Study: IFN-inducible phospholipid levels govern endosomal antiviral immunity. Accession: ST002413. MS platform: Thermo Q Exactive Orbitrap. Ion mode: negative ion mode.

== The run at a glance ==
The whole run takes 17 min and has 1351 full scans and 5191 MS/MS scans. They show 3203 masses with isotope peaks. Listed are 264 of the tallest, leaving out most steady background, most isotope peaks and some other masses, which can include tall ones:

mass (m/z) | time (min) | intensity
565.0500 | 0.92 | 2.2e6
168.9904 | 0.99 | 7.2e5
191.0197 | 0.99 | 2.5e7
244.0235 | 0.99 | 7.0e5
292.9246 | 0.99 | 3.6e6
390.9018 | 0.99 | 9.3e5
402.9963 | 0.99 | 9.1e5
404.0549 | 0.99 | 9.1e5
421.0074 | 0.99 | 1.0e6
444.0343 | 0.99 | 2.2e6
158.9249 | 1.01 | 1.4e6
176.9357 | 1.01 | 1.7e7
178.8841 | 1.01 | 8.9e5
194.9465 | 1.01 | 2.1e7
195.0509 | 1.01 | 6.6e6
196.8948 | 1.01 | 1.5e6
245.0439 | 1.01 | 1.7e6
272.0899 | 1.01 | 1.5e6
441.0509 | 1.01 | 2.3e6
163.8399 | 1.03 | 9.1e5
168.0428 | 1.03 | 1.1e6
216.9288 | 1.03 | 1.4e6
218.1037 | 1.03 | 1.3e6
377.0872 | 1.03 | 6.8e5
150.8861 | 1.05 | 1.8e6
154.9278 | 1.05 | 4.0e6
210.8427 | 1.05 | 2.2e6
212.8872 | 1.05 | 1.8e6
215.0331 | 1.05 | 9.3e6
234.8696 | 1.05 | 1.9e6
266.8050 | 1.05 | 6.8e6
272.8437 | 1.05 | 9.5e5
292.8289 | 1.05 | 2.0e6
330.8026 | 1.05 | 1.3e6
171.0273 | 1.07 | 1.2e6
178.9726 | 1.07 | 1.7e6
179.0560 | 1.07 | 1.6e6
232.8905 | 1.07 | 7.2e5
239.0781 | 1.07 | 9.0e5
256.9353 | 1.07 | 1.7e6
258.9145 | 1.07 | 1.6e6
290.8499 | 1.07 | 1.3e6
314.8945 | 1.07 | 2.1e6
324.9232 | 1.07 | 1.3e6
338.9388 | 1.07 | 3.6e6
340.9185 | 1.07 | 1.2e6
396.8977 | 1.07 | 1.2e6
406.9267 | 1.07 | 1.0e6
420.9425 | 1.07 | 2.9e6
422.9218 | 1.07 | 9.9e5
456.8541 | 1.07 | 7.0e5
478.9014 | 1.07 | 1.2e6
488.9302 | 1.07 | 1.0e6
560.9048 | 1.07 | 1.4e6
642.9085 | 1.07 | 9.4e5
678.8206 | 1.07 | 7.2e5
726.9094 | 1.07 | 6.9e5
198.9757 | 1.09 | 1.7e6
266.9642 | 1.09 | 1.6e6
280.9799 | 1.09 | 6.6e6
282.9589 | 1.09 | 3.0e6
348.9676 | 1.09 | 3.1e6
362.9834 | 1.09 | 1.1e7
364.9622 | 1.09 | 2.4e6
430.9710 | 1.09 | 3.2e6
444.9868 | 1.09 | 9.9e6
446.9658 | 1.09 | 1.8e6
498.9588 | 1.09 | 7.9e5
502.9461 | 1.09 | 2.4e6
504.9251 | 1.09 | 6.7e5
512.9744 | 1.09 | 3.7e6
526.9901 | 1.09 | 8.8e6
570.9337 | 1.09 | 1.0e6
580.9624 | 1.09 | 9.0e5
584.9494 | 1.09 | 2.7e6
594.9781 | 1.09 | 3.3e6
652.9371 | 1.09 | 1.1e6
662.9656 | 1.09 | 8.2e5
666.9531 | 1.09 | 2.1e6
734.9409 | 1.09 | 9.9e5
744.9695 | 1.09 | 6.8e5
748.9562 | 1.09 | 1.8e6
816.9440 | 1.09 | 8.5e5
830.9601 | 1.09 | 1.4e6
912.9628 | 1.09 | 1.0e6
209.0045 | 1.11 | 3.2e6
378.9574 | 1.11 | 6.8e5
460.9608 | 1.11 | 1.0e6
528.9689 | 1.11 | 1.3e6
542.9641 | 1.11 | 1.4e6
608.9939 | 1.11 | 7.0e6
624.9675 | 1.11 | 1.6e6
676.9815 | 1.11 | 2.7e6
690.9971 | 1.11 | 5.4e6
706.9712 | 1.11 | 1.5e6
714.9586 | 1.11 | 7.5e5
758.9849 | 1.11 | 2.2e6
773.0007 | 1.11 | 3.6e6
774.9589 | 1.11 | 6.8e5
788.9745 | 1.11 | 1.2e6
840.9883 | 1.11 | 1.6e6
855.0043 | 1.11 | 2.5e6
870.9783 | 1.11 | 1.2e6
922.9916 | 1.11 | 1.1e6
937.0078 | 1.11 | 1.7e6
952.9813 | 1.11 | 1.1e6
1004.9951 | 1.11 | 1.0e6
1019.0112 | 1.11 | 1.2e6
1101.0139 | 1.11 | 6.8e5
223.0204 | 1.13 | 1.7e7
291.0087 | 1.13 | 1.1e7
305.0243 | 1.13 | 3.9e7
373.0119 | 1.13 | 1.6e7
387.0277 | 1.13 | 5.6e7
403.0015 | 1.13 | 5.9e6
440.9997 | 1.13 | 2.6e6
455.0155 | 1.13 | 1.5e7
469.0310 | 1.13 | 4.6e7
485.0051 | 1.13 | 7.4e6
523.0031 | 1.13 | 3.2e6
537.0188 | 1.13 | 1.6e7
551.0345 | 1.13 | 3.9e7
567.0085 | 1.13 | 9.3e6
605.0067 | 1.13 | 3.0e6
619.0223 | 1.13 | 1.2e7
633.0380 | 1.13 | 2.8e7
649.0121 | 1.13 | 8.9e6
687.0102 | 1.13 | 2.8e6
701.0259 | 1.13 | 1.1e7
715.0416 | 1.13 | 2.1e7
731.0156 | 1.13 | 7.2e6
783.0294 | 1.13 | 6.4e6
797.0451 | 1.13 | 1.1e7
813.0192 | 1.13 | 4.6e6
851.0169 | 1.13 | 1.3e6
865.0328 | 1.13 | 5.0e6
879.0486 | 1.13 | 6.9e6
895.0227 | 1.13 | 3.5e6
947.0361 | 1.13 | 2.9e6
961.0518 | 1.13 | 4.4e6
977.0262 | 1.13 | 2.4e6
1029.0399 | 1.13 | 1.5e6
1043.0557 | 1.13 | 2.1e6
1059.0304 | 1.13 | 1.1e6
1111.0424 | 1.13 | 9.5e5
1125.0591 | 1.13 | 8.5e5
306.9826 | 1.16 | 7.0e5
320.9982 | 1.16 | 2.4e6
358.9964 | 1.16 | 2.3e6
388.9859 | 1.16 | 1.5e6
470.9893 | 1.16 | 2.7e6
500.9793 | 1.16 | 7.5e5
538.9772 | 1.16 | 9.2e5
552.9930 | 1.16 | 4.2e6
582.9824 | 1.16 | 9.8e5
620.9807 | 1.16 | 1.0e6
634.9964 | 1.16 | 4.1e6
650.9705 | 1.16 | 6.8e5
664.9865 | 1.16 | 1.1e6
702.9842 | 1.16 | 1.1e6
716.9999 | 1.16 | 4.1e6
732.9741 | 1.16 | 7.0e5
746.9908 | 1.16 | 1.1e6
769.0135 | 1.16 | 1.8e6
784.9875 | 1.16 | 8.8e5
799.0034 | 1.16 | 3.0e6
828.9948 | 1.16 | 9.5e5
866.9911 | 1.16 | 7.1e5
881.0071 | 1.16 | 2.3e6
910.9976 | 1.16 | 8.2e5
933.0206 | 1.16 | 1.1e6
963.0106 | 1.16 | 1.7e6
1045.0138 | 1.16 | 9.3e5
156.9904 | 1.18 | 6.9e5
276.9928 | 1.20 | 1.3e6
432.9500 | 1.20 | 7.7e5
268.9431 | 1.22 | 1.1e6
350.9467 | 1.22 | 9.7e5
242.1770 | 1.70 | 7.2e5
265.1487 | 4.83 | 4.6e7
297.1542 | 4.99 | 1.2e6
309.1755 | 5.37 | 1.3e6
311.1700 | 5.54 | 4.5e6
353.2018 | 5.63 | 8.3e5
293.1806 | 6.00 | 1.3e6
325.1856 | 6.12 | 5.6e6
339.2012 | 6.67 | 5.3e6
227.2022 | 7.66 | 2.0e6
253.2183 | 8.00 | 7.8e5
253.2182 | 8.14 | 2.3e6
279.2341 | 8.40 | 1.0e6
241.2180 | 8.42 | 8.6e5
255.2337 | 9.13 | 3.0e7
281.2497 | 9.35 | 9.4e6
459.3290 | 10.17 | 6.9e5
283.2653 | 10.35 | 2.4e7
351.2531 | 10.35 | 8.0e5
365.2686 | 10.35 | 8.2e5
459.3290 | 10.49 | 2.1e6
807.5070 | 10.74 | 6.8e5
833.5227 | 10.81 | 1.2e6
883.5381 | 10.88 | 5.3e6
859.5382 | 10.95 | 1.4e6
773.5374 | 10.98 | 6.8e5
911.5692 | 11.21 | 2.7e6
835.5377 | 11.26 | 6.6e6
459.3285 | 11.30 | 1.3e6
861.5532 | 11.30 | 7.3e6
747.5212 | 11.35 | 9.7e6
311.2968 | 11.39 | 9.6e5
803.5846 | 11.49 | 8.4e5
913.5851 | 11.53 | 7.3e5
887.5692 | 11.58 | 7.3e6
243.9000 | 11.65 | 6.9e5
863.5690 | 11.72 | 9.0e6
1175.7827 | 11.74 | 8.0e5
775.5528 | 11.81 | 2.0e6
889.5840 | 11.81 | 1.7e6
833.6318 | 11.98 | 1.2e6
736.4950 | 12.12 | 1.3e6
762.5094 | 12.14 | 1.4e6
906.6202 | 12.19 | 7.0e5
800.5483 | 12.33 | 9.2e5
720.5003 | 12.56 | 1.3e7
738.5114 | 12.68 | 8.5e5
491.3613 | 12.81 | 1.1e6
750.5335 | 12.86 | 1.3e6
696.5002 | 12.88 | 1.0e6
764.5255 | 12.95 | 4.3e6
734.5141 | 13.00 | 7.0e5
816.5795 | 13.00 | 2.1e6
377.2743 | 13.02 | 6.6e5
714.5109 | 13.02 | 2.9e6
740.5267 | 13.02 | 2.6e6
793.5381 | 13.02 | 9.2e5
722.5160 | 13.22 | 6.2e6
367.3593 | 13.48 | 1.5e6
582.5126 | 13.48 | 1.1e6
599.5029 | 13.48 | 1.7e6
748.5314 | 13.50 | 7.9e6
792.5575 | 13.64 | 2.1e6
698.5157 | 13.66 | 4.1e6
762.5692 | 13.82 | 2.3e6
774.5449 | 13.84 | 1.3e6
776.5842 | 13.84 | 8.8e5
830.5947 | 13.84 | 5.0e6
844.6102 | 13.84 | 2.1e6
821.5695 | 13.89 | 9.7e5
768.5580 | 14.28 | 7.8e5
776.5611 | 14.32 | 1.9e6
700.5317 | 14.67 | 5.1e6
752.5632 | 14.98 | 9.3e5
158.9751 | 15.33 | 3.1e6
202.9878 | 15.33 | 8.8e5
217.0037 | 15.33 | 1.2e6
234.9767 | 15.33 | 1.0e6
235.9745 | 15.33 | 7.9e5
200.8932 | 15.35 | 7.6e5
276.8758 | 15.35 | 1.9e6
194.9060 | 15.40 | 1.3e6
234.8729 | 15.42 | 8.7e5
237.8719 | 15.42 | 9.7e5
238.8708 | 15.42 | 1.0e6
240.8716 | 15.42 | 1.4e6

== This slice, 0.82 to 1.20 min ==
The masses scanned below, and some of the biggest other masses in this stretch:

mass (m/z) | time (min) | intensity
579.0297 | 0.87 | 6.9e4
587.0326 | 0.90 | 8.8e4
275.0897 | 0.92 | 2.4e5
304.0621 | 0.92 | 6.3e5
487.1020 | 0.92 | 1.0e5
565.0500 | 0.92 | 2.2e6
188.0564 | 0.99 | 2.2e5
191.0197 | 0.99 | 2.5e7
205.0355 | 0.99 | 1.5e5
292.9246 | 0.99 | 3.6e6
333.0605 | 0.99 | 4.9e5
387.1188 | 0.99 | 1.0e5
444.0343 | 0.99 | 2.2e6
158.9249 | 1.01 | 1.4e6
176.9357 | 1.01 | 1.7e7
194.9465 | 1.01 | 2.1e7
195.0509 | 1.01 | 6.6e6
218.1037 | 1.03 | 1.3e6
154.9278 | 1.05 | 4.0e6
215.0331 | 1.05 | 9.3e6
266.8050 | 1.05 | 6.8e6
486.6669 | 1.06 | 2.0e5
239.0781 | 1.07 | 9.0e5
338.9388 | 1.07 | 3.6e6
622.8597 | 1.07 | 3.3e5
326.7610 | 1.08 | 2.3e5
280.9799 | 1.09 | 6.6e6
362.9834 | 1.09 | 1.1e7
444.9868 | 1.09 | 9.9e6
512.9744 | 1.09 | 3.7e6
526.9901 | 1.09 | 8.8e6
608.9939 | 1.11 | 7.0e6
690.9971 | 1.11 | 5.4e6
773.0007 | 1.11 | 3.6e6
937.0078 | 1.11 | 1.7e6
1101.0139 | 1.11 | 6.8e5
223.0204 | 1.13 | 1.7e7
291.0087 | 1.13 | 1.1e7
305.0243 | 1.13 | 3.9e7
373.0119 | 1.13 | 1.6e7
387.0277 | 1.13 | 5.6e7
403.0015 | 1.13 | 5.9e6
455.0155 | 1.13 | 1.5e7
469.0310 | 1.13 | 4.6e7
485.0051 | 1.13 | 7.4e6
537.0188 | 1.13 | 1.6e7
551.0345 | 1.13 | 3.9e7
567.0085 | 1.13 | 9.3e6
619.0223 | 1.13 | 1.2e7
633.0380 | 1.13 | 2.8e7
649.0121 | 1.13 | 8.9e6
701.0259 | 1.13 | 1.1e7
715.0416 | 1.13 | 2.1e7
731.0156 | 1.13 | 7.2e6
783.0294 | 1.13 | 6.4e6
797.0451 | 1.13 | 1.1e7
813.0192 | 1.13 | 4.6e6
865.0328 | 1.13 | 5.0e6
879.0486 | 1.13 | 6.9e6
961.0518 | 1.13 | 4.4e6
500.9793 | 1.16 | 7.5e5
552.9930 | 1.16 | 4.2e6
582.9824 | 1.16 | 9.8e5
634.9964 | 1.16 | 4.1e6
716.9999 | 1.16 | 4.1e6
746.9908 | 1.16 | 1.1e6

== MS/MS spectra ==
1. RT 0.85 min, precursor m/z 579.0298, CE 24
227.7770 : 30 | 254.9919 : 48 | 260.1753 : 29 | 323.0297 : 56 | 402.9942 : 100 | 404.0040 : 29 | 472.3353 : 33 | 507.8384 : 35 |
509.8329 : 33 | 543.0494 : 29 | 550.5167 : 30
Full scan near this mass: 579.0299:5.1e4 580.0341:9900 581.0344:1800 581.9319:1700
Tentatively Uridine 5'-diphosphoglucuronic acid, O=C(O)C1OC(OP(=O)(O)OP(=O)(O)OCC2OC(n3ccc(=O)[nH]c3=O)C(O)C2O)C(O)C(O)C1O or a related isomer (C15H22N2O18P2, [M-H]-). Class: Pyrimidine nucleotides.
Assigned peaks: 404.0040 C13H11NO12P- | 323.0297 C9H12N2O9P- | 254.9919 C6H8O9P-

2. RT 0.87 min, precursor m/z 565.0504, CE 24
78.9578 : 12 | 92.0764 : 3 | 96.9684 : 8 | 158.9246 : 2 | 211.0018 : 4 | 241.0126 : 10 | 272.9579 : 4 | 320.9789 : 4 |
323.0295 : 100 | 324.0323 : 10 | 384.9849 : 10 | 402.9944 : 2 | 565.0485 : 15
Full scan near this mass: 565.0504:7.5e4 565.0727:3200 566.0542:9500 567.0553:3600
Putatively Uridine diphosphate glucose (C15H24N2O17P2, [M-H]-): O=c1ccn(C2OC(COP(=O)(O)OP(=O)(O)OC3OC(CO)C(O)C(O)C3O)C(O)C2O)c(=O)[nH]1 A positional isomer or stereoisomer could give the same spectrum. Compound class: Nucleosides, nucleotides, and analogues > Pyrimidine nucleotides.
Assigned peaks: 565.0485 C15H23N2O17P2- (precursor) | 384.9849 C9H11N2O11P2- | 323.0295 C9H12N2O9P- | 320.9789 C6H11O11P2- | 241.0126 C6H10O8P- | 211.0018 C5H8O7P-

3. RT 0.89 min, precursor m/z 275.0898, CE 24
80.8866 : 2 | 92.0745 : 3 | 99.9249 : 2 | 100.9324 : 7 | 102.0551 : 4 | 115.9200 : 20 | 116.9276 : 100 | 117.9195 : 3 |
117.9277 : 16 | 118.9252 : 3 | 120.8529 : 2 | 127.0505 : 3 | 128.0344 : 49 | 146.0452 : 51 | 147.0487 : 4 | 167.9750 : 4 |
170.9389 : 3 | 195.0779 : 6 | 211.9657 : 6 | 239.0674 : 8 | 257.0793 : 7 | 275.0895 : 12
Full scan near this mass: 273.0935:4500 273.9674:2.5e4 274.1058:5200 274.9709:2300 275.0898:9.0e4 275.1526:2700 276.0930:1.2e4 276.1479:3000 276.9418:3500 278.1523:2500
Ion formula C10H15N2O7-; adduct and structure open. This scan alone may not settle the call. Some main peaks are unassigned, so the spectrum may be mixed.

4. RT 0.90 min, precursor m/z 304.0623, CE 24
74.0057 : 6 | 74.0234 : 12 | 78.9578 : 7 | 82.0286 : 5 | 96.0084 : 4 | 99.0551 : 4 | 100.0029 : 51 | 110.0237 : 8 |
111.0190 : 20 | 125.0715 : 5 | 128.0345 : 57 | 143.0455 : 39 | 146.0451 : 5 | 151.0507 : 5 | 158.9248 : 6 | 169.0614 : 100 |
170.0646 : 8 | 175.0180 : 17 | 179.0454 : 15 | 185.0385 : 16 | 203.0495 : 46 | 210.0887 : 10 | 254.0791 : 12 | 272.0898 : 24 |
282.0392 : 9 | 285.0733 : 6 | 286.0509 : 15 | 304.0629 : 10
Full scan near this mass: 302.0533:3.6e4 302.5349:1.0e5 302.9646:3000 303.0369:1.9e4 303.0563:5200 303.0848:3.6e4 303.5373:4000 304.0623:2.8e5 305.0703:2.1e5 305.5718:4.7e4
Neutral losses: H2O to 286.0509, C5H7NO3 to 175.0180. No formula scored well. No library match.

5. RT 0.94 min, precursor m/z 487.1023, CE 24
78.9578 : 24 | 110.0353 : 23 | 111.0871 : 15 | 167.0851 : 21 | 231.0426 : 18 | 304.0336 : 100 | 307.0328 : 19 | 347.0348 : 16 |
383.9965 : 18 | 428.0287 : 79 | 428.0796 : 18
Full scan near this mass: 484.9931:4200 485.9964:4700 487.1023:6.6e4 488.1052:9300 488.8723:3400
Tentatively Citicoline, C[N+](C)(C)CCOP(=O)(O)OP(=O)([O-])OCC1OC(n2ccc(N)nc2=O)C(O)C1O (C14H26N4O11P2, [M-H]-). Class: Pyrimidine nucleotides.
Assigned peaks: 307.0328 C11H7N4O7- | 304.0336 C13H8N2O7-• | 167.0851 C6H16O3P- | 110.0353 C4H4N3O-
Candidates for C14H26N4O11P2 [M-H]-, with the chance of each: Citicoline, C[N+](C)(C)CCOP(=O)(O)OP(=O)([O-])OCC1OC(n2ccc(N)nc2=O)C(O)C1O: 0.55 | something else: 0.45

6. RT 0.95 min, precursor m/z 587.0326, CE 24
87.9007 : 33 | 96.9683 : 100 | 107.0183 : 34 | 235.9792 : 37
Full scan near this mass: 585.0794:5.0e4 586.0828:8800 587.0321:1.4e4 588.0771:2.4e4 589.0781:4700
Appears at about the same time as scan 2, and together they fit one molecule, C15H24N2O17P2, as [M-H]- there and [M+Na-2H]- here. So this ion is probably C15H22N2NaO17P2-.

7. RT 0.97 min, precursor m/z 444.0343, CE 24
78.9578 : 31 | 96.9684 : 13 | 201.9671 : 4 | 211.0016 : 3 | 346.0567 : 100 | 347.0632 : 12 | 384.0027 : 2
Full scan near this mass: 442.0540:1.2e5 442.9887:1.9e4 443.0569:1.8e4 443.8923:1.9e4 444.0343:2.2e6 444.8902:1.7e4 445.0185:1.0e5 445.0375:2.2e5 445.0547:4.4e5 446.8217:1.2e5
C10H16N5O11P2-; most likely C10H17N5O11P2 as [M-H]-. No structure assigned.
Assigned peaks: 346.0567 C10H13N5O7P- (H3PO4 lost)
Candidates for C10H17N5O11P2 [M-H]-, with the chance of each: Nc1ncnc2c1NC(O)N2C1OC(COP(=O)(O)OP(=O)(O)O)C(O)C1O: 0.12 | NC1=NC(OP(=O)(O)O)c2ncn(C3OC(COP(=O)(O)O)C(O)C3O)c2N1 (in silico): 0.09 | N=C1Nc2c(ncn2C2OC(COP(=O)(O)OP(=O)(O)O)C(O)C2O)C(O)N1: 0.08 | something else: 0.71

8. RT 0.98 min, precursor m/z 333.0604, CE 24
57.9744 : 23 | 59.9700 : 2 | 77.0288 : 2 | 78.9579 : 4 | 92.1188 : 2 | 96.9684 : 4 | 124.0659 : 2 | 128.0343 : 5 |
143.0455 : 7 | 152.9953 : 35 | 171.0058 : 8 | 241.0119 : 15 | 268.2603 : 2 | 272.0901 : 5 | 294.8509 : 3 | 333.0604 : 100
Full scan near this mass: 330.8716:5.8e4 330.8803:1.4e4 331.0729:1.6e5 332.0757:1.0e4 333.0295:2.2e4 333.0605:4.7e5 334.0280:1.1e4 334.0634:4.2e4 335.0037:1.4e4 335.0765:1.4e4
Neutral losses: C6H10O5 to 171.0058, C6H12O6 to 152.9953. No formula scored well. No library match.

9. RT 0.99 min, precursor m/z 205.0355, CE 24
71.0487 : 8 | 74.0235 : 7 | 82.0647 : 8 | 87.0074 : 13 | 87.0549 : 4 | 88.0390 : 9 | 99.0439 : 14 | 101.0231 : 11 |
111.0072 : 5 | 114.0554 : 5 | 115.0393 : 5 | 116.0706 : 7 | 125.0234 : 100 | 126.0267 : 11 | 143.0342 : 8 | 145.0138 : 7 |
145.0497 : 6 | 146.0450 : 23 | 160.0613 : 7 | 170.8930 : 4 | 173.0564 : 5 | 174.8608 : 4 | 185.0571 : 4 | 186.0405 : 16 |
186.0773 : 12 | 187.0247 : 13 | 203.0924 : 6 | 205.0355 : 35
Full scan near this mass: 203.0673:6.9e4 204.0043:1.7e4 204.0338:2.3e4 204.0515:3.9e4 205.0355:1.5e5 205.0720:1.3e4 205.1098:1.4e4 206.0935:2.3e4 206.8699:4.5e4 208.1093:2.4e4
Best ion formula, uncertain: C7H9O7-. The call may need more than this one scan.

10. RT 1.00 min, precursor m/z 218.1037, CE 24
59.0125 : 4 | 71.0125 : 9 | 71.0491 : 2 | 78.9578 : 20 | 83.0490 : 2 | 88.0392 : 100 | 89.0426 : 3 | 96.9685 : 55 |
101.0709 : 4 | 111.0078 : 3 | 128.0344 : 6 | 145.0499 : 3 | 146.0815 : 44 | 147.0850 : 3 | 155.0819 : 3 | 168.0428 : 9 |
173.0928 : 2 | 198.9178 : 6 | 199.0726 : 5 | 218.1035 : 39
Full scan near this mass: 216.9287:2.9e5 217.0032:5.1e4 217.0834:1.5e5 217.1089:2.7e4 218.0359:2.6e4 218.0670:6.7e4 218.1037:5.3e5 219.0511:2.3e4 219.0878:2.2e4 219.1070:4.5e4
C9H16NO5-; most likely C9H17NO5 as [M-H]-. No structure assigned.

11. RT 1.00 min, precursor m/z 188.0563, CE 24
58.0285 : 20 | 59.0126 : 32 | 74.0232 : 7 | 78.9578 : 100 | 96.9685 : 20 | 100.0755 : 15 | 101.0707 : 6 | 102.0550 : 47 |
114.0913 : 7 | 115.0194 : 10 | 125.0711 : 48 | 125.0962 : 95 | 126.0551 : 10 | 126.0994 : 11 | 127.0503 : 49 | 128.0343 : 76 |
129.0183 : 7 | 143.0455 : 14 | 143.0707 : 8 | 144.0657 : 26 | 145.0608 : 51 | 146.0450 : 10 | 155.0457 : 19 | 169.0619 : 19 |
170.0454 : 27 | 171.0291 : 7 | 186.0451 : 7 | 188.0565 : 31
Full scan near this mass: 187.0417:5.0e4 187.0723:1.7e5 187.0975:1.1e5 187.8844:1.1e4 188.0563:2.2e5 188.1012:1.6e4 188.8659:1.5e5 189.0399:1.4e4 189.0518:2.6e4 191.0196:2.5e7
Neutral losses: H2O to 170.0454, C2H4O2 to 128.0343, C3H2O3 to 102.0550, C5H7NO3 to 59.0126. No formula scored well. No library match.

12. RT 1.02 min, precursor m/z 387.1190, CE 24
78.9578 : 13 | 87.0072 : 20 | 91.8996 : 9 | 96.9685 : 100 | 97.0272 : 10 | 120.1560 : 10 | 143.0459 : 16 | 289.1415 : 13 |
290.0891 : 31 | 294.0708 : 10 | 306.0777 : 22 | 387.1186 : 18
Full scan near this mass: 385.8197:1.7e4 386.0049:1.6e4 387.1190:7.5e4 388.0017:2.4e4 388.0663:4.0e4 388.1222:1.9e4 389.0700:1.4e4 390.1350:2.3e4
Best ion formula, uncertain: C12H24N2O10P-. The call may need more than this one scan.

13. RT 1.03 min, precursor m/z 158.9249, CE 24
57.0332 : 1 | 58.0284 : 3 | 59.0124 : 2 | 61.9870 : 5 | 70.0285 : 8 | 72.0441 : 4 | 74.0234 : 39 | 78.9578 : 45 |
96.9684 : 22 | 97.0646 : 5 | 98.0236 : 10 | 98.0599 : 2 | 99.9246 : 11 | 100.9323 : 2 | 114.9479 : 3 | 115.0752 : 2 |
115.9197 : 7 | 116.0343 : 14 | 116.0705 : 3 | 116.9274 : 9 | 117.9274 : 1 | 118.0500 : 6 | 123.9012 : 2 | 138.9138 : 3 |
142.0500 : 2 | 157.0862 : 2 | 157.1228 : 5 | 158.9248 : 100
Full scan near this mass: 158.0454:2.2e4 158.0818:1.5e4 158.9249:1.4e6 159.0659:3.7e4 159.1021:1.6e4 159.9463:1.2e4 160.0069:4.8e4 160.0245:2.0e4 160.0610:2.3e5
Possibly a dimer of the ion at 78.9578. Neutral losses: HNCO to 115.9197, HPO3 to 78.9578. No formula scored well. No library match.

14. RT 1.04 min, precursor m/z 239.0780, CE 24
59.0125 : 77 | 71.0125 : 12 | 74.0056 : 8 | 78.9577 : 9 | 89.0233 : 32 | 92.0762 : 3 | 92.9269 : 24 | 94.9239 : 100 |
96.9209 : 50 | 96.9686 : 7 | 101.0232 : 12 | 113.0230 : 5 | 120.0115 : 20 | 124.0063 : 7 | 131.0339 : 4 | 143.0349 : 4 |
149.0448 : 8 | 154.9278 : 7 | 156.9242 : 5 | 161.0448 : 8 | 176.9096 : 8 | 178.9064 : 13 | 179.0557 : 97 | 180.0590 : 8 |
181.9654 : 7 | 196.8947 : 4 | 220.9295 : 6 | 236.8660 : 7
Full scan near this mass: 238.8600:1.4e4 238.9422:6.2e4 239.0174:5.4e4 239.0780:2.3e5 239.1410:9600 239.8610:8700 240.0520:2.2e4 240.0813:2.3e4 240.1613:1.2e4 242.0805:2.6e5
Best ion formula, uncertain: C8H15O8-.

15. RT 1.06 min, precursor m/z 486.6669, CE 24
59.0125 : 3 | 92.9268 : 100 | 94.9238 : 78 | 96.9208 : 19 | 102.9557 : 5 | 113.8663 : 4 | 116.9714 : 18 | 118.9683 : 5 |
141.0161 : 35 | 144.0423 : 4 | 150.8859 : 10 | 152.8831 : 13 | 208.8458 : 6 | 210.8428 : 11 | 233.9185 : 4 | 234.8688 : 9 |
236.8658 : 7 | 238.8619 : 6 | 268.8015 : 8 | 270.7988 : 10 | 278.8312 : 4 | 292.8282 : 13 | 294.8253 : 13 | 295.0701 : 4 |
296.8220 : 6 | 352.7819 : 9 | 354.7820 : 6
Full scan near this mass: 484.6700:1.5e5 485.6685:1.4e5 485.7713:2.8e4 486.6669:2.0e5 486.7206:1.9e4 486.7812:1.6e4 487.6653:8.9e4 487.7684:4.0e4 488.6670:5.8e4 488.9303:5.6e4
Likely inorganic or metal-containing ion.

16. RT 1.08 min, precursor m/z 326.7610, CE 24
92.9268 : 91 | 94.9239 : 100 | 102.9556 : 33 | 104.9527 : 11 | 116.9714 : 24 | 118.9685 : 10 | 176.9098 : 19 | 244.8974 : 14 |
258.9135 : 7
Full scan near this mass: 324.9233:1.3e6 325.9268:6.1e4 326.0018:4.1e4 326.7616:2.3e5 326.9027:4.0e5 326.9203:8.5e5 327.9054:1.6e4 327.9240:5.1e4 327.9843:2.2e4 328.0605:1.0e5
Likely inorganic or metal-containing ion. The spectrum may be mixed.

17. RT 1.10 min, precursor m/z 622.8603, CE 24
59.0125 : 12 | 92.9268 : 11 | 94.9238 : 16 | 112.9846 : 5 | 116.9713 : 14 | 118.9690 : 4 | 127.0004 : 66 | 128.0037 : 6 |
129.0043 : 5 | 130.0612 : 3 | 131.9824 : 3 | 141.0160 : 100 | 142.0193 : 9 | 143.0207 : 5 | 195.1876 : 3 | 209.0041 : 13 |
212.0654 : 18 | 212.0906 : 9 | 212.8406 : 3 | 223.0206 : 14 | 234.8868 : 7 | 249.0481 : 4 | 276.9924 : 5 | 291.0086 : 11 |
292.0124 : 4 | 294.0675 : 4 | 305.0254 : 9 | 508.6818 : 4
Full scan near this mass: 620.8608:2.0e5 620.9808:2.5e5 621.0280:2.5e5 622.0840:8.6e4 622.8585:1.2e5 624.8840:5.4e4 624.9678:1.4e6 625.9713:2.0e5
Likely inorganic or metal-containing ion. This scan alone may not settle the call.

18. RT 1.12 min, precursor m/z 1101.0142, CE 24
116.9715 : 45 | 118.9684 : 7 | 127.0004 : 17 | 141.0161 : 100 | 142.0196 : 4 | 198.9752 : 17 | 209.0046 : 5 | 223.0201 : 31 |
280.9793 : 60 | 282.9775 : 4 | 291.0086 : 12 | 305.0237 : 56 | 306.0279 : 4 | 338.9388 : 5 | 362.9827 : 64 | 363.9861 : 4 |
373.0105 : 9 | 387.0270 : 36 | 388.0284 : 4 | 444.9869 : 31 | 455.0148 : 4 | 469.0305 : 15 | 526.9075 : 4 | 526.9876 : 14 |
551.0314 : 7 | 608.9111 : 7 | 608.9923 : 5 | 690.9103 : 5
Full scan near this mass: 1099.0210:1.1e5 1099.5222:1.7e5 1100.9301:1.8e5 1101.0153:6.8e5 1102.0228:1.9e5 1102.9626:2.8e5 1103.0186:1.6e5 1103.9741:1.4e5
Probably not a sample metabolite as such: salt cluster ion, C26H39O26ClNa13-.

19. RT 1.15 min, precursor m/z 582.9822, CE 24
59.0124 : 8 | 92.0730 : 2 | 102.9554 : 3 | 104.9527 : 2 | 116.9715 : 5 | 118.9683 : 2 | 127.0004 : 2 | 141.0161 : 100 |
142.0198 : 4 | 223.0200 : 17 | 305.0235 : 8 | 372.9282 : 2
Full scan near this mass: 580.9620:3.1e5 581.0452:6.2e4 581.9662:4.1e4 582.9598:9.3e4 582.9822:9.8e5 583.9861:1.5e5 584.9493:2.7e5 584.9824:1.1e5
Probably not a sample metabolite as such: salt cluster ion, C12H21O16PNa4K-.

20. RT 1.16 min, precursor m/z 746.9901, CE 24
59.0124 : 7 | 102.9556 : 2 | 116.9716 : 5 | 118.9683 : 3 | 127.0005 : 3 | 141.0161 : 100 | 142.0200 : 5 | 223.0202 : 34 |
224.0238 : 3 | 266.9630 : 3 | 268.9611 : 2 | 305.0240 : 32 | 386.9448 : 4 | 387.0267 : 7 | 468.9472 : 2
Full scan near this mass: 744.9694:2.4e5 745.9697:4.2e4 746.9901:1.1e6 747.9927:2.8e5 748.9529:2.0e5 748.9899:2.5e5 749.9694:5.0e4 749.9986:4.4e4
Probably not a sample metabolite as such: salt cluster ion, C16H27O20PNa6K-.

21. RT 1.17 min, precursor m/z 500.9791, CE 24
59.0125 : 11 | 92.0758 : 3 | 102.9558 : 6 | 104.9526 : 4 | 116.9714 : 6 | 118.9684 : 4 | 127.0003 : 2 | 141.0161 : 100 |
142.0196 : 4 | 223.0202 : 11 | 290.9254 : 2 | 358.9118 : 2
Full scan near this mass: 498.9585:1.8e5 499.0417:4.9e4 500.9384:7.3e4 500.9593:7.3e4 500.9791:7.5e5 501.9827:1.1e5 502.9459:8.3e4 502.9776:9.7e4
Probably not a sample metabolite as such: salt cluster ion, C12H18O12Na3K2-.

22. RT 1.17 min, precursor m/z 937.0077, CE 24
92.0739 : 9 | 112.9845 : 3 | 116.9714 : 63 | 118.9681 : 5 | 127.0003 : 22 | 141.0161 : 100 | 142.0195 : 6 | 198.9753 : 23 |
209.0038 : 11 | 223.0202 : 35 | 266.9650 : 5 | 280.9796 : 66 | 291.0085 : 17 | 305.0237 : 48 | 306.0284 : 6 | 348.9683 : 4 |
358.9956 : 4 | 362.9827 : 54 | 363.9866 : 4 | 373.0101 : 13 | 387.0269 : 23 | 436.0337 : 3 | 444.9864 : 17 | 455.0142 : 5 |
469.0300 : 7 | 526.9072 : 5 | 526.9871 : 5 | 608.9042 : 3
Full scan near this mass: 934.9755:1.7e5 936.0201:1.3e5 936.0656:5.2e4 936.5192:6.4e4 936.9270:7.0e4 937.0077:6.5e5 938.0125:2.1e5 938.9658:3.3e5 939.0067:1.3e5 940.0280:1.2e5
Probably not a sample metabolite as such: salt cluster ion, C22H33O22ClNa11-.

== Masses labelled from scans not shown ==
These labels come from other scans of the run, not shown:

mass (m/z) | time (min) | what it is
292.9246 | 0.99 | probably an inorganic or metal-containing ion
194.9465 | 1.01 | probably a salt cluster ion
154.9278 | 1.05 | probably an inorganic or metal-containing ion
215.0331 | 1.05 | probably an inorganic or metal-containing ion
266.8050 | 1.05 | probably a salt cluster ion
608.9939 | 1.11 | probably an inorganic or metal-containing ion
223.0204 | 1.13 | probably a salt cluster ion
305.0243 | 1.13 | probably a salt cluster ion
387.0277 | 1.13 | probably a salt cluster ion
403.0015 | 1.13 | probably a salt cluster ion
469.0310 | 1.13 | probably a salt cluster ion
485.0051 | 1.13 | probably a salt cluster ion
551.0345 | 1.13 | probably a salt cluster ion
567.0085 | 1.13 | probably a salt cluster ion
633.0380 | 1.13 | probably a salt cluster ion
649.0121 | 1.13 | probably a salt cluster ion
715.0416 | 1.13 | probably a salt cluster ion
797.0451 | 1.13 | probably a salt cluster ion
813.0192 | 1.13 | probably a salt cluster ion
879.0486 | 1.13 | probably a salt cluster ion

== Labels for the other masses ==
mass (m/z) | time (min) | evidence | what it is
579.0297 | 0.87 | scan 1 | tentatively Uridine 5'-diphosphoglucuronic acid or an isomer, C15H22N2O18P2 [M-H]-
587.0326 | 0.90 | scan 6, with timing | probably [M+Na-2H]- of the molecule that gives 565.0500 (putatively Uridine diphosphate glucose or an isomer)
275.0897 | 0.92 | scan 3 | probably C10H15N2O7- (the spectrum may be mixed)
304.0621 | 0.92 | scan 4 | unassigned
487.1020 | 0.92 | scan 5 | tentatively Citicoline, C14H26N4O11P2 [M-H]-
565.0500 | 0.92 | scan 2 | putatively Uridine diphosphate glucose or an isomer, C15H24N2O17P2 [M-H]-
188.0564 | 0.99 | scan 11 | unassigned
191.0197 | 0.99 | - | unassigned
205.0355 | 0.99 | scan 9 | tentatively C7H9O7-
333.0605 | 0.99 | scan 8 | unassigned
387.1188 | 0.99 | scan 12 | tentatively C12H24N2O10P-
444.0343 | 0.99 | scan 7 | probably C10H17N5O11P2 [M-H]-
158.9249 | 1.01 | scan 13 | unassigned
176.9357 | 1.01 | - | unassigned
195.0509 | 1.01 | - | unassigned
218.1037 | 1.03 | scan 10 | probably C9H17NO5 [M-H]-
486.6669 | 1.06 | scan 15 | probably an inorganic or metal-containing ion
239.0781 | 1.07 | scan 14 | tentatively C8H15O8-
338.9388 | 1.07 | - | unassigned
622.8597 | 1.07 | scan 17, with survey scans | probably an isotope peak of 620.8616
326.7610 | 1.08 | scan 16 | probably an inorganic or metal-containing ion
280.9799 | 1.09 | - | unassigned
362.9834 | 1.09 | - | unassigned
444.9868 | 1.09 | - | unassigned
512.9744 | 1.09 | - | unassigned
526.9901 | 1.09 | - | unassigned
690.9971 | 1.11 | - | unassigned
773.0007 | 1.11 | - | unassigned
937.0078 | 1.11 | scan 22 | probably a salt cluster ion
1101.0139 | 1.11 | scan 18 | probably a salt cluster ion
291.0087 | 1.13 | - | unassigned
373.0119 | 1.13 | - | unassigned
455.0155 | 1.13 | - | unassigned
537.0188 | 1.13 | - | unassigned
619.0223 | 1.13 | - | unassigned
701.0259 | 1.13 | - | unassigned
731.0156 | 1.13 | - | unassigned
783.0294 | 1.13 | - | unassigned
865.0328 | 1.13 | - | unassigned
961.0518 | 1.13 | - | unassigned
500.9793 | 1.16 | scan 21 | probably a salt cluster ion
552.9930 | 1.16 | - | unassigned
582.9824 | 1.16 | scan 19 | probably a salt cluster ion
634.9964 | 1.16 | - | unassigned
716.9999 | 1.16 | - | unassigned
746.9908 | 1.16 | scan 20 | probably a salt cluster ion

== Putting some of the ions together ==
- At 0.92 min, 2 masses probably come from one molecule, putatively Uridine diphosphate glucose or an isomer (C15H24N2O17P2): 565.0500 [M-H]- and 587.0326 [M+Na-2H]-.